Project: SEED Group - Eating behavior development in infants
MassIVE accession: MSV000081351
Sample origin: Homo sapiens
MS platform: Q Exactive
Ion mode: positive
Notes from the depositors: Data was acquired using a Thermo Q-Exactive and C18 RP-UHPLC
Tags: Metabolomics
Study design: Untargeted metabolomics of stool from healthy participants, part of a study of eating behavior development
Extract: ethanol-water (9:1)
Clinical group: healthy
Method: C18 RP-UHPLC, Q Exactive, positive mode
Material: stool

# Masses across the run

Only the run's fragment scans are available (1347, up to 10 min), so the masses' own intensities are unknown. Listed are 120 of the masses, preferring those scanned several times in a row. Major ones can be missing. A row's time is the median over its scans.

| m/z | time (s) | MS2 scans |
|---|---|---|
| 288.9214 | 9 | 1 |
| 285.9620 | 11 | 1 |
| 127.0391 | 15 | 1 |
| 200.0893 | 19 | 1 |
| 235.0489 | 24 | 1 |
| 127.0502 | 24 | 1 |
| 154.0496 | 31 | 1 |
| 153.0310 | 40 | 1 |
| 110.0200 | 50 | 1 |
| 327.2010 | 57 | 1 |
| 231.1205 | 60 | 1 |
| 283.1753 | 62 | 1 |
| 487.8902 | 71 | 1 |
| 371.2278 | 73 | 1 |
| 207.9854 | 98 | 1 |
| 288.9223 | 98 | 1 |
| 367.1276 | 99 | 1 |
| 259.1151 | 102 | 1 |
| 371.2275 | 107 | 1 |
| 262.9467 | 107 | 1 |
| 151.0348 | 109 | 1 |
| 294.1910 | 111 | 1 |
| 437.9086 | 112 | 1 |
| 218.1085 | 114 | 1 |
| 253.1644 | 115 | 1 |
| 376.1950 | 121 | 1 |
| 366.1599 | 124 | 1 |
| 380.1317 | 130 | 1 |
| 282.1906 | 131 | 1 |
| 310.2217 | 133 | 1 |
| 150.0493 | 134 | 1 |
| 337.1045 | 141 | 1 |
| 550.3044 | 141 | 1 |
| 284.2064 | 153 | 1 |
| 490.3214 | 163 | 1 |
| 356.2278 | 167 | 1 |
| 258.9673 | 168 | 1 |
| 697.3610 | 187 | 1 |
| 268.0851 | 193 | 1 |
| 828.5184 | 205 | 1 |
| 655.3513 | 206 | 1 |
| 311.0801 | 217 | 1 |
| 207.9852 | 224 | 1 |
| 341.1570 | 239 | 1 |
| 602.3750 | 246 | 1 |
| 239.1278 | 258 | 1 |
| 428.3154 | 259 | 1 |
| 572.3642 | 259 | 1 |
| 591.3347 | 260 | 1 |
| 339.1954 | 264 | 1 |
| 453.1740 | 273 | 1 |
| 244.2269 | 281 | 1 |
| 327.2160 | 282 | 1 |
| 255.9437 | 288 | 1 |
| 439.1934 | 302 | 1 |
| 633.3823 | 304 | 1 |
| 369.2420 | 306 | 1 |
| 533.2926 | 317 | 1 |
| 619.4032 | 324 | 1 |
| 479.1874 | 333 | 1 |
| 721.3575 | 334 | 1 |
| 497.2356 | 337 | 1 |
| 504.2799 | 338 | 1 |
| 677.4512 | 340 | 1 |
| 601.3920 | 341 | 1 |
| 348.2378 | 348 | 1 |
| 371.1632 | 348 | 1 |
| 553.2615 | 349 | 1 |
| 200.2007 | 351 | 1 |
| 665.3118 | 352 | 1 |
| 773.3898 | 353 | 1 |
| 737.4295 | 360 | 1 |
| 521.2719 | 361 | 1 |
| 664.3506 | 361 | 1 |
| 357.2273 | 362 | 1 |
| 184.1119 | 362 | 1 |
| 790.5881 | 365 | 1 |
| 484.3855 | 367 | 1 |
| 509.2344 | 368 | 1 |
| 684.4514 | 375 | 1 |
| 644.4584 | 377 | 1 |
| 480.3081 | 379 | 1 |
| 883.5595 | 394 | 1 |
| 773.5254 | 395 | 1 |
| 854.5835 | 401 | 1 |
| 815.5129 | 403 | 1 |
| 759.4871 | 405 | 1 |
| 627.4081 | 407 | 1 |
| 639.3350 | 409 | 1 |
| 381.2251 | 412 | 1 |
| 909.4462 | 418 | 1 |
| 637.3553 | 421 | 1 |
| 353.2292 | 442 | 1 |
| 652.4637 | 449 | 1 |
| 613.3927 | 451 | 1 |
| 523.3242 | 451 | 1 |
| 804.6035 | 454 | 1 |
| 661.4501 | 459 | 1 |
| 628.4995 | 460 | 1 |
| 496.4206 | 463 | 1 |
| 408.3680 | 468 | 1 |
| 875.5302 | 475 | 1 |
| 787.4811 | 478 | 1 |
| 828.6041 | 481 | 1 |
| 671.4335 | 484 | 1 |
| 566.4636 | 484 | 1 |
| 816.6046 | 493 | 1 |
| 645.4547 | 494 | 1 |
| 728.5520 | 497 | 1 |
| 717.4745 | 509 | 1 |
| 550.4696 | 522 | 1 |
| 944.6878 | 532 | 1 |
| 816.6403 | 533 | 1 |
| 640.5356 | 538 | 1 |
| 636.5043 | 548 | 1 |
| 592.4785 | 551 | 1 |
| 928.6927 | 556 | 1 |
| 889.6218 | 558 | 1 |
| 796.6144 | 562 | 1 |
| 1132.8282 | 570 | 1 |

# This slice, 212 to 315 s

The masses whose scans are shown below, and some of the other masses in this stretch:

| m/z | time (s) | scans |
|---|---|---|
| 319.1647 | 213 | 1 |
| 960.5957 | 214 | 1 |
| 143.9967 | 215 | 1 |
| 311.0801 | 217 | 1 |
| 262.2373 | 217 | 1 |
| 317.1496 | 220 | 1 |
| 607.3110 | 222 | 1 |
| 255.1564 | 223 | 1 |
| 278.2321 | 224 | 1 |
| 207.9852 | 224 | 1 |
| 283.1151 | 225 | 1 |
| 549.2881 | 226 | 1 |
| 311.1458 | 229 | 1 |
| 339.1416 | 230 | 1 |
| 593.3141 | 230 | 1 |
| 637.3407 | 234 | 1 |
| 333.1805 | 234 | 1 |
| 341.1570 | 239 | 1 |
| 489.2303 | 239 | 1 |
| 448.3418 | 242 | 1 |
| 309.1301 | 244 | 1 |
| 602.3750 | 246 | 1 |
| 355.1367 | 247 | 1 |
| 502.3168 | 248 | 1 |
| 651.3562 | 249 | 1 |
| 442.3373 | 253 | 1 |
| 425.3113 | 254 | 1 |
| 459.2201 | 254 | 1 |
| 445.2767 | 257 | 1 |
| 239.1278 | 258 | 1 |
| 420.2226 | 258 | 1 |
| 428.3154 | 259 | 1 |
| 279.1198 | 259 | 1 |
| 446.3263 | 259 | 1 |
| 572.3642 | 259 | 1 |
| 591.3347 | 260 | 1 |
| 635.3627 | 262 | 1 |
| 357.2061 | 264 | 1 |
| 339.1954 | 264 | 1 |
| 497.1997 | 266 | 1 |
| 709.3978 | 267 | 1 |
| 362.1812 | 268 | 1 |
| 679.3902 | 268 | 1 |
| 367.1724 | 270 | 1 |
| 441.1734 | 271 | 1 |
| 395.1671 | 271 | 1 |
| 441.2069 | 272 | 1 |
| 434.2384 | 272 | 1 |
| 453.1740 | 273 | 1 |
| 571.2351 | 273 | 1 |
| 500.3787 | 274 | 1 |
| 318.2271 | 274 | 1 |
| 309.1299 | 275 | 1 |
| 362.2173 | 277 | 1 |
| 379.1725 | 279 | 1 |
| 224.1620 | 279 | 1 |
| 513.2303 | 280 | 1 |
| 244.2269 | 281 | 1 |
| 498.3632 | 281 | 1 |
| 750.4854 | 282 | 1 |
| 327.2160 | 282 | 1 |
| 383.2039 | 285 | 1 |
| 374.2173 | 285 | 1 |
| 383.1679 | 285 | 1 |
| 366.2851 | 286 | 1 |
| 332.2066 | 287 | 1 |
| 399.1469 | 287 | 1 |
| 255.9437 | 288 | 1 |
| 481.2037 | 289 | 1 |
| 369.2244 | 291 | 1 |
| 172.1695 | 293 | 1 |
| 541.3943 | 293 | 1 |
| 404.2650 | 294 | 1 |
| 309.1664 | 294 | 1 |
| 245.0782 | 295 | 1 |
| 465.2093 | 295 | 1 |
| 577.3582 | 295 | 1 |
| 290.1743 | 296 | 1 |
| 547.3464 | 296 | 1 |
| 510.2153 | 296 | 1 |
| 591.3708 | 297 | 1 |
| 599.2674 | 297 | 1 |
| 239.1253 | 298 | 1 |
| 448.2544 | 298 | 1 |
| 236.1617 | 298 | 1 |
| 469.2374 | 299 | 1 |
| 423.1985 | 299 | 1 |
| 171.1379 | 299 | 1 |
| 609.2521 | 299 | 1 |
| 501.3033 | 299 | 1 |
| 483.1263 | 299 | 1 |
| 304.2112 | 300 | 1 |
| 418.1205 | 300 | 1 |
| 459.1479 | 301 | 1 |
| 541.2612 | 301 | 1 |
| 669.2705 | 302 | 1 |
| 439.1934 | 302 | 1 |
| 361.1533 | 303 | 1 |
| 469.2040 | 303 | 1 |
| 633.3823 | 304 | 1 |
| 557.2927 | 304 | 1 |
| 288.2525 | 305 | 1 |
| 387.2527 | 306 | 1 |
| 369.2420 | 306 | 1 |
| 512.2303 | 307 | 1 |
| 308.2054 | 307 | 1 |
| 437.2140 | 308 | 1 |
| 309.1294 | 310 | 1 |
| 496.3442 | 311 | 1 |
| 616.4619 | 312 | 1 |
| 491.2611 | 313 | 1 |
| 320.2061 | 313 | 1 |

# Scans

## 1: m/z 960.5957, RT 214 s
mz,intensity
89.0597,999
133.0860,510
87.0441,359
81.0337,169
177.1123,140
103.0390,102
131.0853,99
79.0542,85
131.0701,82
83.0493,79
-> [M+NH4]+ of C42H86O22, probably OCCOCCOCCOCCOCCOCCOCCOCCOCCOCCOCCOCCOCCOCCOCCOCCOCCOCCOCCOCCOCCO. This scan alone may not settle the call.
Fragment ions: 177.1123 C8H17O4+ (*CCOCCOCCOCCO) | 131.0853 C10H11+ | 131.0701 C6H11O3+ | 103.0390 C4H7O3+ | 89.0597 C4H9O2+ (*CCOCCO) | 87.0441 C4H7O2+ | 83.0493 C5H7O+ | 81.0337 C5H5O+ | 79.0542 C6H7+
Chance of each structure for C42H86O22 [M+NH4]+: OCCOCCOCCOCCOCCOCCOCCOCCOCCOCCOCCOCCOCCOCCOCCOCCOCCOCCOCCOCCOCCO: 71% | something else: 29%

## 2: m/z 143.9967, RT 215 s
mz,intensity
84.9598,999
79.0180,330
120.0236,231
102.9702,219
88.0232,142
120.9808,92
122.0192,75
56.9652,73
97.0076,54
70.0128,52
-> Reads as inorganic or metal-containing ion. This scan alone may not settle the call.

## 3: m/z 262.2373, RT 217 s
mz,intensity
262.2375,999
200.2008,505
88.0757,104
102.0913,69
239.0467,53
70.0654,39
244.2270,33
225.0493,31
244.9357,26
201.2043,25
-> Tentatively 2-[2-(2-hydroxyethoxy)ethyl-octylamino]ethanol, CCCCCCCCN(CCO)CCOCCO (C14H31NO3, [M+H]+). Class: Organonitrogen compounds.
Fragment ions: 262.2375 C14H32NO3+ (precursor) | 244.2270 C14H30NO2+ (H2O lost) | 200.2008 C12H26NO+ (C2H6O2 lost) | 102.0913 C5H12NO+ | 88.0757 C4H10NO+ | 70.0654 C4H8N+
Chance of each structure for C14H31NO3 [M+H]+: 2-[2-(2-hydroxyethoxy)ethyl-octylamino]ethanol, CCCCCCCCN(CCO)CCOCCO: 69% | something else: 31%

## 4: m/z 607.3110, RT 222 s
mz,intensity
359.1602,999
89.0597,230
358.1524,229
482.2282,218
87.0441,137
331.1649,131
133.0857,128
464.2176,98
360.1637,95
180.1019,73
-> Ion formula probably C33H43N4O7+. This scan alone may not settle the call.
Fragment ions: 482.2282 C26H32N3O6+ | 464.2176 C26H30N3O5+ | 359.1602 C19H23N2O5+ | 358.1524 C19H22N2O5+• | 331.1649 C18H23N2O4+ | 180.1019 C10H14NO2+ | 87.0441 C4H7O2+
Chance of each structure for C33H42N4O7 [M+H]+: CCC1=C(C)C(Cc2[nH]c(CC3=C(CCC(=O)O)C(=CO)C(C=C4NC(=O)C(C)C4CC)N3)c(CCC(=O)O)c2C)=NC1=O: 9% | C=CC1=C(C)C(Cc2[nH]c(Cc3[nH]c(C=C4NC(=O)C(C)C4CC)c(C)c3CC(O)C(=O)O)c(CCC(=O)O)c2C)NC1=O: 3% | CCC1=C(C)C(Cc2[nH]c(CC34NC(C=C5NC(=O)C(C)C5CC)=C(C)C3(CCC(=O)O)O4)c(CCC(=O)O)c2C)=NC1=O: 3% | something else: 85%

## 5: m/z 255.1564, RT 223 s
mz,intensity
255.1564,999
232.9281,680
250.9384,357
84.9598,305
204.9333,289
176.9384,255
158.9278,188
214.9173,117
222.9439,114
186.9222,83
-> Reads as inorganic or metal-containing ion.

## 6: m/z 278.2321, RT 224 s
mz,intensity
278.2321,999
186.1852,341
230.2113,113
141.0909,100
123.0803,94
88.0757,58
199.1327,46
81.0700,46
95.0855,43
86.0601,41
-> C14H32NO4+; most likely C14H31NO4 as [M+H]+. No structure assigned. This scan alone may not settle the call.
Fragment ions: 278.2321 C14H32NO4+ (precursor) | 230.2113 C13H28NO2+ (CH4O2 lost) | 186.1852 C11H24NO+ (C3H8O3 lost) | 141.0909 C8H13O2+ | 123.0803 C8H11O+ | 95.0855 C7H11+ | 88.0757 C4H10NO+ | 86.0601 C4H8NO+ | 81.0700 C6H9+
Chance of each structure for C14H31NO4 [M+H]+: CCCCCCCC[N+]([O-])(CCO)CCOCCO (in silico): 15% | 3-[2,3-dihydroxypropyl(octyl)amino]propane-1,2-diol, CCCCCCCCN(CC(O)CO)CC(O)CO: 3% | something else: 82%

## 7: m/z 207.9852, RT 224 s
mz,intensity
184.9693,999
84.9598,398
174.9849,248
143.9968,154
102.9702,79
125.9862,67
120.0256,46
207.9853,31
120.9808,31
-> Reads as inorganic or metal-containing ion.

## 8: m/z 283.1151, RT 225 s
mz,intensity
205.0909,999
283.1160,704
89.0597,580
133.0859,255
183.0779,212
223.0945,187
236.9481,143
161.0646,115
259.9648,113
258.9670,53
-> C12H20NaO6+; most likely C12H20O6 as [M+Na]+. No structure assigned.

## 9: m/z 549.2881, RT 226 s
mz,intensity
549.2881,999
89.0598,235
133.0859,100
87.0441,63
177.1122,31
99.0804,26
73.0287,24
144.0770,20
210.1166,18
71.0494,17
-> Tentatively O=C(CCCCCCC(=O)OCCOCCOCCOCCO)OCCOCCOCCOCCO (C24H46O12, [M+Na]+). Another ion of the same compound would help confirm this.
Fragment ions: 549.2881 C24H46NaO12+ (precursor) | 177.1122 C8H17O4+ | 99.0804 C6H11O+ | 89.0598 C4H9O2+ | 87.0441 C4H7O2+ | 73.0287 C3H5O2+ | 71.0494 C4H7O+

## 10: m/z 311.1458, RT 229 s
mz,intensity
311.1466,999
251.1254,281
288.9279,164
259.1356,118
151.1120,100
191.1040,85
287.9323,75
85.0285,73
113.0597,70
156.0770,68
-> Ion formula probably C14H24NaO6+.
Fragment ions: 311.1466 C14H24NaO6+ (precursor) | 251.1254 C12H20NaO4+ (C2H4O2 lost) | 191.1040 C10H16NaO2+ | 151.1120 C10H15O+ | 113.0597 C6H9O2+ | 85.0285 C4H5O2+
Chance of each structure for C14H24O6 [M+Na]+: 4,7-diacetyloxyoctyl acetate, CC(=O)OCCCC(CCC(C)OC(C)=O)OC(C)=O: 8% | C=C(C)C(O)CCC(C)(OC(C)=O)C(O)COC(C)=O (in silico): 3% | something else: 89%

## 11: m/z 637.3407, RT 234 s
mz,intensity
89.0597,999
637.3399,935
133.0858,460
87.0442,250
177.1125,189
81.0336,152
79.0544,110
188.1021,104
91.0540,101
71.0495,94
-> C28H54NaO14+; most likely C28H54O14 as [M+Na]+. No structure assigned. Another ion of the same compound would help confirm this.
Fragment ions: 637.3399 C28H54NaO14+ (precursor) | 177.1125 C8H17O4+ | 91.0540 C7H7+ | 89.0597 C4H9O2+ | 87.0442 C4H7O2+ | 81.0336 C5H5O+ | 79.0544 C6H7+ | 71.0495 C4H7O+

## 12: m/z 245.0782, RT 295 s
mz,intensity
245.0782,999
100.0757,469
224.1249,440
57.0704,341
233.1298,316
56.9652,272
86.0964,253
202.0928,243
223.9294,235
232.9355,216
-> Fragments with one fitting formula: 100.0757 C5H10NO+, 86.0964 C5H12N+, 57.0704 C4H9+. Often a marker: 86.0964 (leucine or isoleucine immonium); isomers are possible.

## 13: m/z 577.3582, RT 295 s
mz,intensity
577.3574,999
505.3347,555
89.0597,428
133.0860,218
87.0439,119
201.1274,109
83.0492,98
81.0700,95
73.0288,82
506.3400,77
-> Ion formula probably C27H54NaO11+.
Fragment ions: 577.3574 C27H54NaO11+ (precursor) | 505.3347 C24H50NaO9+ (C3H4O2 lost) | 201.1274 C14H17O+ | 89.0597 C4H9O2+ | 87.0439 C4H7O2+ | 83.0492 C5H7O+ | 81.0700 C6H9+ | 73.0288 C3H5O2+
Chance of each structure for C27H54O11 [M+Na]+: CCCCCCCCOCCOCCOCCOCCOCCOCCOCCOCCOCCC(=O)O: 43% | something else: 57%

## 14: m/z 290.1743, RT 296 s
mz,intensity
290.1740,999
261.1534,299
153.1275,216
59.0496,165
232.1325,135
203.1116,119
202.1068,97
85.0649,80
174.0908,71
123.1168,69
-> Ion formula probably C17H24NO3+. Another ion of the same compound would help confirm this.
Fragment ions: 290.1740 C17H24NO3+ (precursor) | 232.1325 C14H18NO2+ (C3H6O lost) | 174.0908 C11H12NO+ | 153.1275 C10H17O+ | 123.1168 C9H15+ | 85.0649 C5H9O+ | 59.0496 C3H7O+

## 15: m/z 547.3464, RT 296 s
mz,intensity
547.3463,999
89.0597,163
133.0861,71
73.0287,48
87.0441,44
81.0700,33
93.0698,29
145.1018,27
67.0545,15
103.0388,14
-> Formula candidates: C28H51O10+ 0.70. The first would be C28H50O10 as [M+H]+. Assuming C28H51O10+: assigned ions: 145.1018 C11H13+, 103.0388 C4H7O3+, 93.0698 C7H9+, 89.0597 C4H9O2+, 87.0441 C4H7O2+, 81.0700 C6H9+, 73.0287 C3H5O2+, 67.0545 C5H7+.

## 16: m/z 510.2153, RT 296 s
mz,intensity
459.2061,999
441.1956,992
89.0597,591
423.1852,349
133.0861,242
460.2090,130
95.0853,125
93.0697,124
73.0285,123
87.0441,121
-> Formula candidates: C25H36NO8S+ 0.63. Assuming C25H36NO8S+: assigned ions: 441.1956 C22H33O7S+, 423.1852 C22H31O6S+, 95.0853 C7H11+, 93.0697 C7H9+, 89.0597 C4H9O2+, 87.0441 C4H7O2+, 73.0285 C3H5O2+.

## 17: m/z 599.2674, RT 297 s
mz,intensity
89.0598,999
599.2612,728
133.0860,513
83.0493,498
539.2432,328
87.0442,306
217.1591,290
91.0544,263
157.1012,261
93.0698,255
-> Fragments with one fitting formula: 157.1012 C12H13+, 93.0698 C7H9+, 91.0544 C7H7+, 89.0598 C4H9O2+, 87.0442 C4H7O2+, 83.0493 C5H7O+. Often a marker: 91.0544 (benzyl or tropylium), 89.0598 (polyethylene glycol unit); isomers are possible. Formula candidates: C27H44NaO13+ 0.17.

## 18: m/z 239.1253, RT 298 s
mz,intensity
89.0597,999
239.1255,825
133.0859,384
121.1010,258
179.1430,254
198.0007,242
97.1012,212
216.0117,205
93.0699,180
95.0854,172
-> C11H20NaO4+; most likely C11H20O4 as [M+Na]+. No structure assigned.
Fragment ions: 239.1255 C11H20NaO4+ (precursor) | 121.1010 C9H13+ | 97.1012 C7H13+ | 95.0854 C7H11+ | 93.0699 C7H9+ | 89.0597 C4H9O2+

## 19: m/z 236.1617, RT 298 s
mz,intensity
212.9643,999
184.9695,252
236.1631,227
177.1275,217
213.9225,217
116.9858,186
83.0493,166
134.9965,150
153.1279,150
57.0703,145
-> Fragments with one fitting formula: 153.1279 C10H17O+, 83.0493 C5H7O+, 57.0703 C4H9+.

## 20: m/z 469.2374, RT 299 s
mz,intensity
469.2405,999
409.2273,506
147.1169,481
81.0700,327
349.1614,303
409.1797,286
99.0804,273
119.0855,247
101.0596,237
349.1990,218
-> Fragments with one fitting formula: 147.1169 C11H15+, 119.0855 C9H11+, 101.0596 C5H9O2+, 99.0804 C6H11O+, 81.0700 C6H9+.

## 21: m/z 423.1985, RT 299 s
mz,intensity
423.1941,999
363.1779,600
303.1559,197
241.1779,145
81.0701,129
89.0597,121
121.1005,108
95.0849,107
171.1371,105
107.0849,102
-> Neutral losses: C2H4O2 to 363.1779. Fragments with one fitting formula: 121.1005 C9H13+, 107.0849 C8H11+, 95.0849 C7H11+, 89.0597 C4H9O2+, 81.0701 C6H9+. Often a marker: 89.0597 (polyethylene glycol unit); isomers are possible.

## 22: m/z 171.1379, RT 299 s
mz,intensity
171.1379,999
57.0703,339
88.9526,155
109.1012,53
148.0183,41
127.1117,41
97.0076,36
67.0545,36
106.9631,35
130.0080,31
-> Tentatively 2-hydroxyethyl octanoate, CCCCCCCC(=O)OCCO or a related isomer (C10H20O3, [M+H-H2O]+).
Fragment ions: 171.1379 C10H19O2+ (precursor) | 127.1117 C8H15O+ (C2H4O lost) | 109.1012 C8H13+ (C2H6O2 lost) | 67.0545 C5H7+ | 57.0703 C4H9+
Chance of each structure for C10H20O3 [M+H-H2O]+: 2-hydroxyethyl octanoate, CCCCCCCC(=O)OCCO: 19% | something else: 81%

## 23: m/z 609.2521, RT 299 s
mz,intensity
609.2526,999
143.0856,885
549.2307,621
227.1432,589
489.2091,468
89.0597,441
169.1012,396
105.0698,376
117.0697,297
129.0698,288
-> C28H42NaO13+; most likely C28H42O13 as [M+Na]+. No structure assigned.
Fragment ions: 609.2526 C28H42NaO13+ (precursor) | 549.2307 C26H38NaO11+ (C2H4O2 lost) | 489.2091 C24H34NaO9+ | 227.1432 C16H19O+ | 169.1012 C13H13+ | 143.0856 C11H11+ | 129.0698 C10H9+ | 117.0697 C9H9+ | 105.0698 C8H9+ | 89.0597 C4H9O2+

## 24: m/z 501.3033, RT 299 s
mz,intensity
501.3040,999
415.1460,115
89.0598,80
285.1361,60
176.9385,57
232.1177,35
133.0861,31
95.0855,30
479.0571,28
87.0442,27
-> Ion formula probably C22H41N6O7+. This spectrum alone may not be enough to confirm it.

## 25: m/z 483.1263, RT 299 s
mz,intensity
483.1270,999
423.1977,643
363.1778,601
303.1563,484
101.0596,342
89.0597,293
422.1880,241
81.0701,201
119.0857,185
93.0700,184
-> Fragments with one fitting formula: 119.0857 C9H11+, 101.0596 C5H9O2+, 93.0700 C7H9+, 89.0597 C4H9O2+, 81.0701 C6H9+. Often a marker: 89.0597 (polyethylene glycol unit); isomers are possible.

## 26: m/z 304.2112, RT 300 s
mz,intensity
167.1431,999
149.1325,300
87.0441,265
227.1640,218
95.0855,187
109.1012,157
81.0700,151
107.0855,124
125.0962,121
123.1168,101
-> C15H30NO5+; most likely C15H26O5 as [M+NH4]+. No structure assigned.
Fragment ions: 227.1640 C13H23O3+ (C2H7NO2 lost) | 167.1431 C11H19O+ | 149.1325 C11H17+ | 125.0962 C8H13O+ | 123.1168 C9H15+ | 109.1012 C8H13+ | 107.0855 C8H11+ | 95.0855 C7H11+ | 87.0441 C4H7O2+ | 81.0700 C6H9+

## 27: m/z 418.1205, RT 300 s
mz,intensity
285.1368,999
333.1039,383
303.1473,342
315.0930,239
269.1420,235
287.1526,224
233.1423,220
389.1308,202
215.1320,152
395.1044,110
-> Reads as metal adduct ion.

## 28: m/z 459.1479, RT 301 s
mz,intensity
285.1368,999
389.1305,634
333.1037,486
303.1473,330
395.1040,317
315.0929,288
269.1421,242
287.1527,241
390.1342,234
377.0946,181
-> Not annotated.

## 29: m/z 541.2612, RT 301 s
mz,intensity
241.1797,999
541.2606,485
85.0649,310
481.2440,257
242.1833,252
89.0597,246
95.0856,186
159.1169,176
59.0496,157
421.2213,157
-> Ion formula probably C27H41O11+. This scan alone may not settle the call.
Fragment ions: 541.2606 C27H41O11+ (precursor) | 481.2440 C25H37O9+ (C2H4O2 lost) | 421.2213 C23H33O7+ | 241.1797 C14H25O3+ | 159.1169 C12H15+ | 95.0856 C7H11+ | 89.0597 C4H9O2+ | 85.0649 C5H9O+ | 59.0496 C3H7O+

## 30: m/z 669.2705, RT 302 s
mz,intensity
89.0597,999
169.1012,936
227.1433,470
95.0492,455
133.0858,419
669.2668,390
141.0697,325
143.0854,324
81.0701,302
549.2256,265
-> Fragments with one fitting formula: 169.1012 C13H13+, 143.0854 C11H11+, 141.0697 C11H9+, 95.0492 C6H7O+, 89.0597 C4H9O2+, 81.0701 C6H9+. Often a marker: 89.0597 (polyethylene glycol unit); isomers are possible. Formula candidates: C39H41O10+ 0.23.

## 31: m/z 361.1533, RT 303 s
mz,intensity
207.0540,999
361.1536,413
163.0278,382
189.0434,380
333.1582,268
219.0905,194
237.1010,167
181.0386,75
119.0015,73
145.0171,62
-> Neutral losses: CO to 333.1582. Formula candidates: C14H25N4O5S+ 0.18.

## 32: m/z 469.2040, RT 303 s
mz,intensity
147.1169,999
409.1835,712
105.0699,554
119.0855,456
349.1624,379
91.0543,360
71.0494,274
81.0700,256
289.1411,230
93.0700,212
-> C21H34NaO10+; most likely C21H34O10 as [M+Na]+. No structure assigned. Class: Carboxylic acids and derivatives.
Fragment ions: 409.1835 C19H30NaO8+ (C2H4O2 lost) | 349.1624 C17H26NaO6+ | 289.1411 C15H22NaO4+ | 147.1169 C11H15+ | 119.0855 C9H11+ | 105.0699 C8H9+ | 93.0700 C7H9+ | 91.0543 C7H7+ | 81.0700 C6H9+ | 71.0494 C4H7O+

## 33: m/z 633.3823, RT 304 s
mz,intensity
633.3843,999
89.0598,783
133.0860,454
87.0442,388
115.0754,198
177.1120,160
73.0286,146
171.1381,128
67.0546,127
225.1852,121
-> Ion formula probably C30H58NaO12+. Another ion of the same compound would help confirm this.
Fragment ions: 633.3843 C30H58NaO12+ (precursor) | 225.1852 C14H25O2+ | 177.1120 C8H17O4+ | 171.1381 C10H19O2+ | 115.0754 C6H11O2+ | 89.0598 C4H9O2+ | 87.0442 C4H7O2+ | 73.0286 C3H5O2+ | 67.0546 C5H7+

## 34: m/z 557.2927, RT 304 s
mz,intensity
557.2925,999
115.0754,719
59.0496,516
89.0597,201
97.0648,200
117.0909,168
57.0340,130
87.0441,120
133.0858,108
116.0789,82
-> Ion formula probably C26H46NaO11+. Another ion of the same compound would help confirm this.
Fragment ions: 557.2925 C26H46NaO11+ (precursor) | 117.0909 C6H13O2+ | 115.0754 C6H11O2+ | 97.0648 C6H9O+ | 89.0597 C4H9O2+ | 87.0441 C4H7O2+ | 59.0496 C3H7O+ | 57.0340 C3H5O+

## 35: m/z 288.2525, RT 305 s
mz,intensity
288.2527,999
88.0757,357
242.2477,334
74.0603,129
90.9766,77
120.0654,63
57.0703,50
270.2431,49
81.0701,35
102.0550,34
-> C16H34NO3+; most likely C16H33NO3 as [M+H]+. No structure assigned.
Fragment ions: 288.2527 C16H34NO3+ (precursor) | 270.2431 C16H32NO2+ (H2O lost) | 242.2477 C15H32NO+ (CH2O2 lost) | 120.0654 C4H10NO3+ | 102.0550 C4H8NO2+ | 88.0757 C4H10NO+ | 81.0701 C6H9+ | 74.0603 C3H8NO+ | 57.0703 C4H9+
Chance of each structure for C16H33NO3 [M+H]+: 2-[dodecyl(2-hydroxyethyl)amino]acetic acid, CCCCCCCCCCCCN(CCO)CC(=O)O: 25% | something else: 75%

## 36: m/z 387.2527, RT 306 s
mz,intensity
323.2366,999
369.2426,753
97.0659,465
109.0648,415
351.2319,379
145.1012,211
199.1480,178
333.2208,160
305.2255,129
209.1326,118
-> Tentatively 3,12-Dioxochol-4-en-24-oic Acid, CC(CCC(=O)O)C1CCC2C3CCC4=CC(=O)CCC4(C)C3CC(=O)C12C or a related isomer (C24H34O4, [M+H]+). Class: Steroids and steroid derivatives.
Fragment ions: 369.2426 C24H33O3+ (H2O lost) | 351.2319 C24H31O2+ (2 H2O lost) | 333.2208 C24H29O+ (3 H2O lost) | 323.2366 C23H31O+ (CH2O2 + H2O lost) | 305.2255 C23H29+ | 209.1326 C16H17+ | 199.1480 C15H19+ | 145.1012 C11H13+ | 109.0648 C7H9O+
Chance of each structure for C24H34O4 [M+H]+: 3,12-Dioxochol-4-en-24-oic Acid, CC(CCC(=O)O)C1CCC2C3CCC4=CC(=O)CCC4(C)C3CC(=O)C12C: 40% | CC12CCC(=O)C=C1CCC1C2CCC2(C)C1C1CCC1C2(O)CCC(=O)O: 3% | something else: 57%

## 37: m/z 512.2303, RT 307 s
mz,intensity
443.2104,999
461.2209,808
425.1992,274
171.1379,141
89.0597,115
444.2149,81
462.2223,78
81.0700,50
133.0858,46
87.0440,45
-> Fragments with one fitting formula: 89.0597 C4H9O2+. Formula candidates: C25H38NO8S+ 0.37.

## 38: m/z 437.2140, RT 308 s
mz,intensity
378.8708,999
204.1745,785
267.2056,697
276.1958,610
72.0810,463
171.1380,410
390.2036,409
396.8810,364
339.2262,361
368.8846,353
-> Fragments with one fitting formula: 171.1380 C10H19O2+, 72.0810 C4H10N+.

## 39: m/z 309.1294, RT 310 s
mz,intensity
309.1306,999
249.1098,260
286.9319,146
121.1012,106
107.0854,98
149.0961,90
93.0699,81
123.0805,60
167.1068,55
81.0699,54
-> C14H22NaO6+; most likely C14H22O6 as [M+Na]+. No structure assigned.
Fragment ions: 309.1306 C14H22NaO6+ (precursor) | 249.1098 C12H18NaO4+ (C2H4O2 lost) | 167.1068 C10H15O2+ | 149.0961 C10H13O+ | 123.0805 C8H11O+ | 121.1012 C9H13+ | 107.0854 C8H11+ | 93.0699 C7H9+ | 81.0699 C6H9+

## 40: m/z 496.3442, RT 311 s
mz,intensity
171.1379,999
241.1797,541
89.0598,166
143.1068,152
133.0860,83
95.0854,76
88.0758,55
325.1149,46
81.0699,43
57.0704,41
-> Fragments with one fitting formula: 143.1068 C8H15O2+, 95.0854 C7H11+, 89.0598 C4H9O2+, 88.0758 C4H10NO+. Often a marker: 89.0598 (polyethylene glycol unit); isomers are possible. Formula candidates: C28H50NO4S+ 0.38; C31H46NO4+ 0.15.

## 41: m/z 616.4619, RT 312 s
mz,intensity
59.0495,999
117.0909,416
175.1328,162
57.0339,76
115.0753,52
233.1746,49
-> [M+NH4]+ of C30H62O11, probably PPG (10), CC(O)COC(C)COC(C)COC(C)COC(C)COC(C)COC(C)COC(C)COC(C)COC(C)CO. Class: Organooxygen compounds.
Fragment ions: 233.1746 C12H25O4+ | 175.1328 C9H19O3+ | 117.0909 C6H13O2+ | 115.0753 C6H11O2+ | 59.0495 C3H7O+ | 57.0339 C3H5O+
Chance of each structure for C30H62O11 [M+NH4]+: PPG (10), CC(O)COC(C)COC(C)COC(C)COC(C)COC(C)COC(C)COC(C)COC(C)COC(C)CO: 81% | CC(O)COC(C)COC(C)COC(C)COC(C)COCC(C)OCC(C)OCC(C)OCC(C)OCC(C)O: 6% | something else: 13%

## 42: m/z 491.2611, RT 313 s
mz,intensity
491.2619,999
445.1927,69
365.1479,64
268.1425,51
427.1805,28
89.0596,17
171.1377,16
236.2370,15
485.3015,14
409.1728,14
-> Fragments with one fitting formula: 89.0596 C4H9O2+. Often a marker: 89.0596 (polyethylene glycol unit); isomers are possible.

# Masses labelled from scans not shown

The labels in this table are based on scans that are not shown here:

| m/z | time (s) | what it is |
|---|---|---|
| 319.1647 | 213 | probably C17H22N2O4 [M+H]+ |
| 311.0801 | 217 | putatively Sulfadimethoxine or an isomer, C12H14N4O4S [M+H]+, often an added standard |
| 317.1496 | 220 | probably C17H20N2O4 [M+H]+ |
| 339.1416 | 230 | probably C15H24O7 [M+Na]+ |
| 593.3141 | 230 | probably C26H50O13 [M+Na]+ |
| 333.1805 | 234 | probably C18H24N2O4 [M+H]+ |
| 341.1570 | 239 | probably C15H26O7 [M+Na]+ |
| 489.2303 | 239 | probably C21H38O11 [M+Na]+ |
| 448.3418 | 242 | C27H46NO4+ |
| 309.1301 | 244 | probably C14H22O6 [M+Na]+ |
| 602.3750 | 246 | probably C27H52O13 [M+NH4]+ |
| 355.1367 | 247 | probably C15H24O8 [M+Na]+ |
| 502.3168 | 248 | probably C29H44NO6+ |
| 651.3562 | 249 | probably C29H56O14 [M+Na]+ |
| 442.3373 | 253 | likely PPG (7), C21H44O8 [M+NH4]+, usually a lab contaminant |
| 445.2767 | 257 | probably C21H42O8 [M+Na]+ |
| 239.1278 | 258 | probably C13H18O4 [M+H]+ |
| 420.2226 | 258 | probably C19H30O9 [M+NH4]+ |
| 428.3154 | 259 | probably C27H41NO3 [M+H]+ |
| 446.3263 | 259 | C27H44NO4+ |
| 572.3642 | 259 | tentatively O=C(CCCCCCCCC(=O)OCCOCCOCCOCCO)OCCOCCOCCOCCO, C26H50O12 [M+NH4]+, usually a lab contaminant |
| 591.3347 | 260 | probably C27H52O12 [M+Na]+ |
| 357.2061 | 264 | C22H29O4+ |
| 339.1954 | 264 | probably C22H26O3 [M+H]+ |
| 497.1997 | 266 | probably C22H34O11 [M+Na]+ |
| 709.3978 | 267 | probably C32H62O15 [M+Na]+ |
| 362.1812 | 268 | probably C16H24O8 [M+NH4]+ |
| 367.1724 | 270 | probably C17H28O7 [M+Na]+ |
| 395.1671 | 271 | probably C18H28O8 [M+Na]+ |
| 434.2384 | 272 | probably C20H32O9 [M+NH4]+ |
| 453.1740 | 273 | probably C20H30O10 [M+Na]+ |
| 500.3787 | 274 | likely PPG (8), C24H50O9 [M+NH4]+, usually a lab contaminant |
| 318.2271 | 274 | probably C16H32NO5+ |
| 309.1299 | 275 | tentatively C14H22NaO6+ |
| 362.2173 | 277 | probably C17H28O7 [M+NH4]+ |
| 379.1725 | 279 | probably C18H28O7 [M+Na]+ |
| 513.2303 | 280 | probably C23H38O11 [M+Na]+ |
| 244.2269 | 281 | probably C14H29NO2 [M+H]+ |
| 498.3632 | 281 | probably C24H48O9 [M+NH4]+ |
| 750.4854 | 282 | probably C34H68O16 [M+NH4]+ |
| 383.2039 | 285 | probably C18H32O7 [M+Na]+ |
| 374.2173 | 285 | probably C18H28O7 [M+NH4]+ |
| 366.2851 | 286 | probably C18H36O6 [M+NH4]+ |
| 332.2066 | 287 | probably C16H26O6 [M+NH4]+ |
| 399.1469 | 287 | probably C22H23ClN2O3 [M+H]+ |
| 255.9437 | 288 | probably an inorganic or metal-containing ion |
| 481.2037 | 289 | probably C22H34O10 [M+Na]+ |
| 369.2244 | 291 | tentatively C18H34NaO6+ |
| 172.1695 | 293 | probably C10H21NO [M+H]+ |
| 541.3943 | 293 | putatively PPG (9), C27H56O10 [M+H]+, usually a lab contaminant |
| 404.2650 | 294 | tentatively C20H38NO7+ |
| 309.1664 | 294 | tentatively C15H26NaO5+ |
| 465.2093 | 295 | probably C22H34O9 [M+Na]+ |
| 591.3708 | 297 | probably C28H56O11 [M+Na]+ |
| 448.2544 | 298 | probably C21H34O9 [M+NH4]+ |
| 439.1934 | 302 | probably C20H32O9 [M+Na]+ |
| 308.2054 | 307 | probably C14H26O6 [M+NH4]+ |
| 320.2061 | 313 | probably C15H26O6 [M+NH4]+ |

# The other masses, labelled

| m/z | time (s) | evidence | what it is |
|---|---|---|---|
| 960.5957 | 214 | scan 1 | likely OCCOCCOCCOCCOCCOCCOCCOCCOCCOCCOCCOCCOCCOCCOCCOCCOCCOCCOCCOCCOCCO, C42H86O22 [M+NH4]+, usually a lab contaminant |
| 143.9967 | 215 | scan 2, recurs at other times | probably an inorganic or metal-containing ion (perhaps background, or a peak's tail) |
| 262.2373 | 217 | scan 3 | tentatively 2-[2-(2-hydroxyethoxy)ethyl-octylamino]ethanol, C14H31NO3 [M+H]+, usually a lab contaminant |
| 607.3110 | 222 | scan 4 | tentatively C33H43N4O7+ |
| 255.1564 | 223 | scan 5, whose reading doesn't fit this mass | unknown |
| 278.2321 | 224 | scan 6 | probably C14H31NO4 [M+H]+ |
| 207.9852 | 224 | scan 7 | probably an inorganic or metal-containing ion |
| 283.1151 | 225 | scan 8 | probably C12H20O6 [M+Na]+ |
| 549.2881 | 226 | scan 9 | tentatively O=C(CCCCCCC(=O)OCCOCCOCCOCCO)OCCOCCOCCOCCO, C24H46O12 [M+Na]+, usually a lab contaminant |
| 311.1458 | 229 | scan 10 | tentatively C14H24NaO6+ |
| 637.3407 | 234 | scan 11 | probably C28H54O14 [M+Na]+ |
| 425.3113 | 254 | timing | probably [M+H]+ of the molecule that gives 442.3373 (likely PPG (7)), usually a lab contaminant |
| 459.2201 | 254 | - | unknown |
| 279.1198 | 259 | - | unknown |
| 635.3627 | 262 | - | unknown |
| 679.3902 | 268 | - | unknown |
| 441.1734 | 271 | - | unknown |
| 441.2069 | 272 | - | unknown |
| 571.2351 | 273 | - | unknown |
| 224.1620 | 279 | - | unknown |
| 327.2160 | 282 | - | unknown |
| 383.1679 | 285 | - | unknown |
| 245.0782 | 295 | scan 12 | unknown |
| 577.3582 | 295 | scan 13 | tentatively C27H54NaO11+ |
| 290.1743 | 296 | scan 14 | tentatively C17H24NO3+ |
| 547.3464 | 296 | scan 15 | unknown |
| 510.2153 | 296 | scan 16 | unknown |
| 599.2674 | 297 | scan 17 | unknown |
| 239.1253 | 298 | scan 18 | probably C11H20O4 [M+Na]+ |
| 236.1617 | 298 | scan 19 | unknown |
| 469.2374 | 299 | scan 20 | unknown |
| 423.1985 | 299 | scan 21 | unknown |
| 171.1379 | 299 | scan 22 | tentatively 2-hydroxyethyl octanoate or an isomer, C10H20O3 [M+H-H2O]+ |
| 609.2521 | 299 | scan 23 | probably C28H42O13 [M+Na]+ |
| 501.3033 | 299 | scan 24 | tentatively C22H41N6O7+ |
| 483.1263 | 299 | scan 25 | unknown |
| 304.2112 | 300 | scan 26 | probably C15H26O5 [M+NH4]+ |
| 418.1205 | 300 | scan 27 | probably a metal adduct ion |
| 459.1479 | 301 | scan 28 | unknown |
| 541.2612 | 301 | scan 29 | tentatively C27H41O11+ |
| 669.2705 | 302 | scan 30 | unknown |
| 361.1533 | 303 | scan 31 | unknown |
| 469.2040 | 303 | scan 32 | probably C21H34O10 [M+Na]+ |
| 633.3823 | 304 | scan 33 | tentatively C30H58NaO12+ |
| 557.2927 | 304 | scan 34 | tentatively C26H46NaO11+ |
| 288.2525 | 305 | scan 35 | probably C16H33NO3 [M+H]+ |
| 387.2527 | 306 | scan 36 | tentatively 3,12-Dioxochol-4-en-24-oic Acid or an isomer, C24H34O4 [M+H]+ |
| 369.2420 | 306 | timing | probably [M+H-H2O]+ of the molecule that gives 387.2527 (tentatively 3,12-Dioxochol-4-en-24-oic Acid or an isomer) |
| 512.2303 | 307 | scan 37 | unknown |
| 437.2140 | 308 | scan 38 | unknown |
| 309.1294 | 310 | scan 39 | probably C14H22O6 [M+Na]+ |
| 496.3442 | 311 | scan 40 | unknown |
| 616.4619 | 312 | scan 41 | likely PPG (10), C30H62O11 [M+NH4]+, usually a lab contaminant |
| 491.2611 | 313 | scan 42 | unknown |

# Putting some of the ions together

- At 253 s, 2 masses probably come from one molecule, likely PPG (7) (C21H44O8), usually a lab contaminant: 442.3373 [M+NH4]+ and 425.3113 [M+H]+.
- At 306 s, 2 masses probably come from one molecule, tentatively 3,12-Dioxochol-4-en-24-oic Acid or an isomer (C24H34O4): 387.2527 [M+H]+ and 369.2420 [M+H-H2O]+.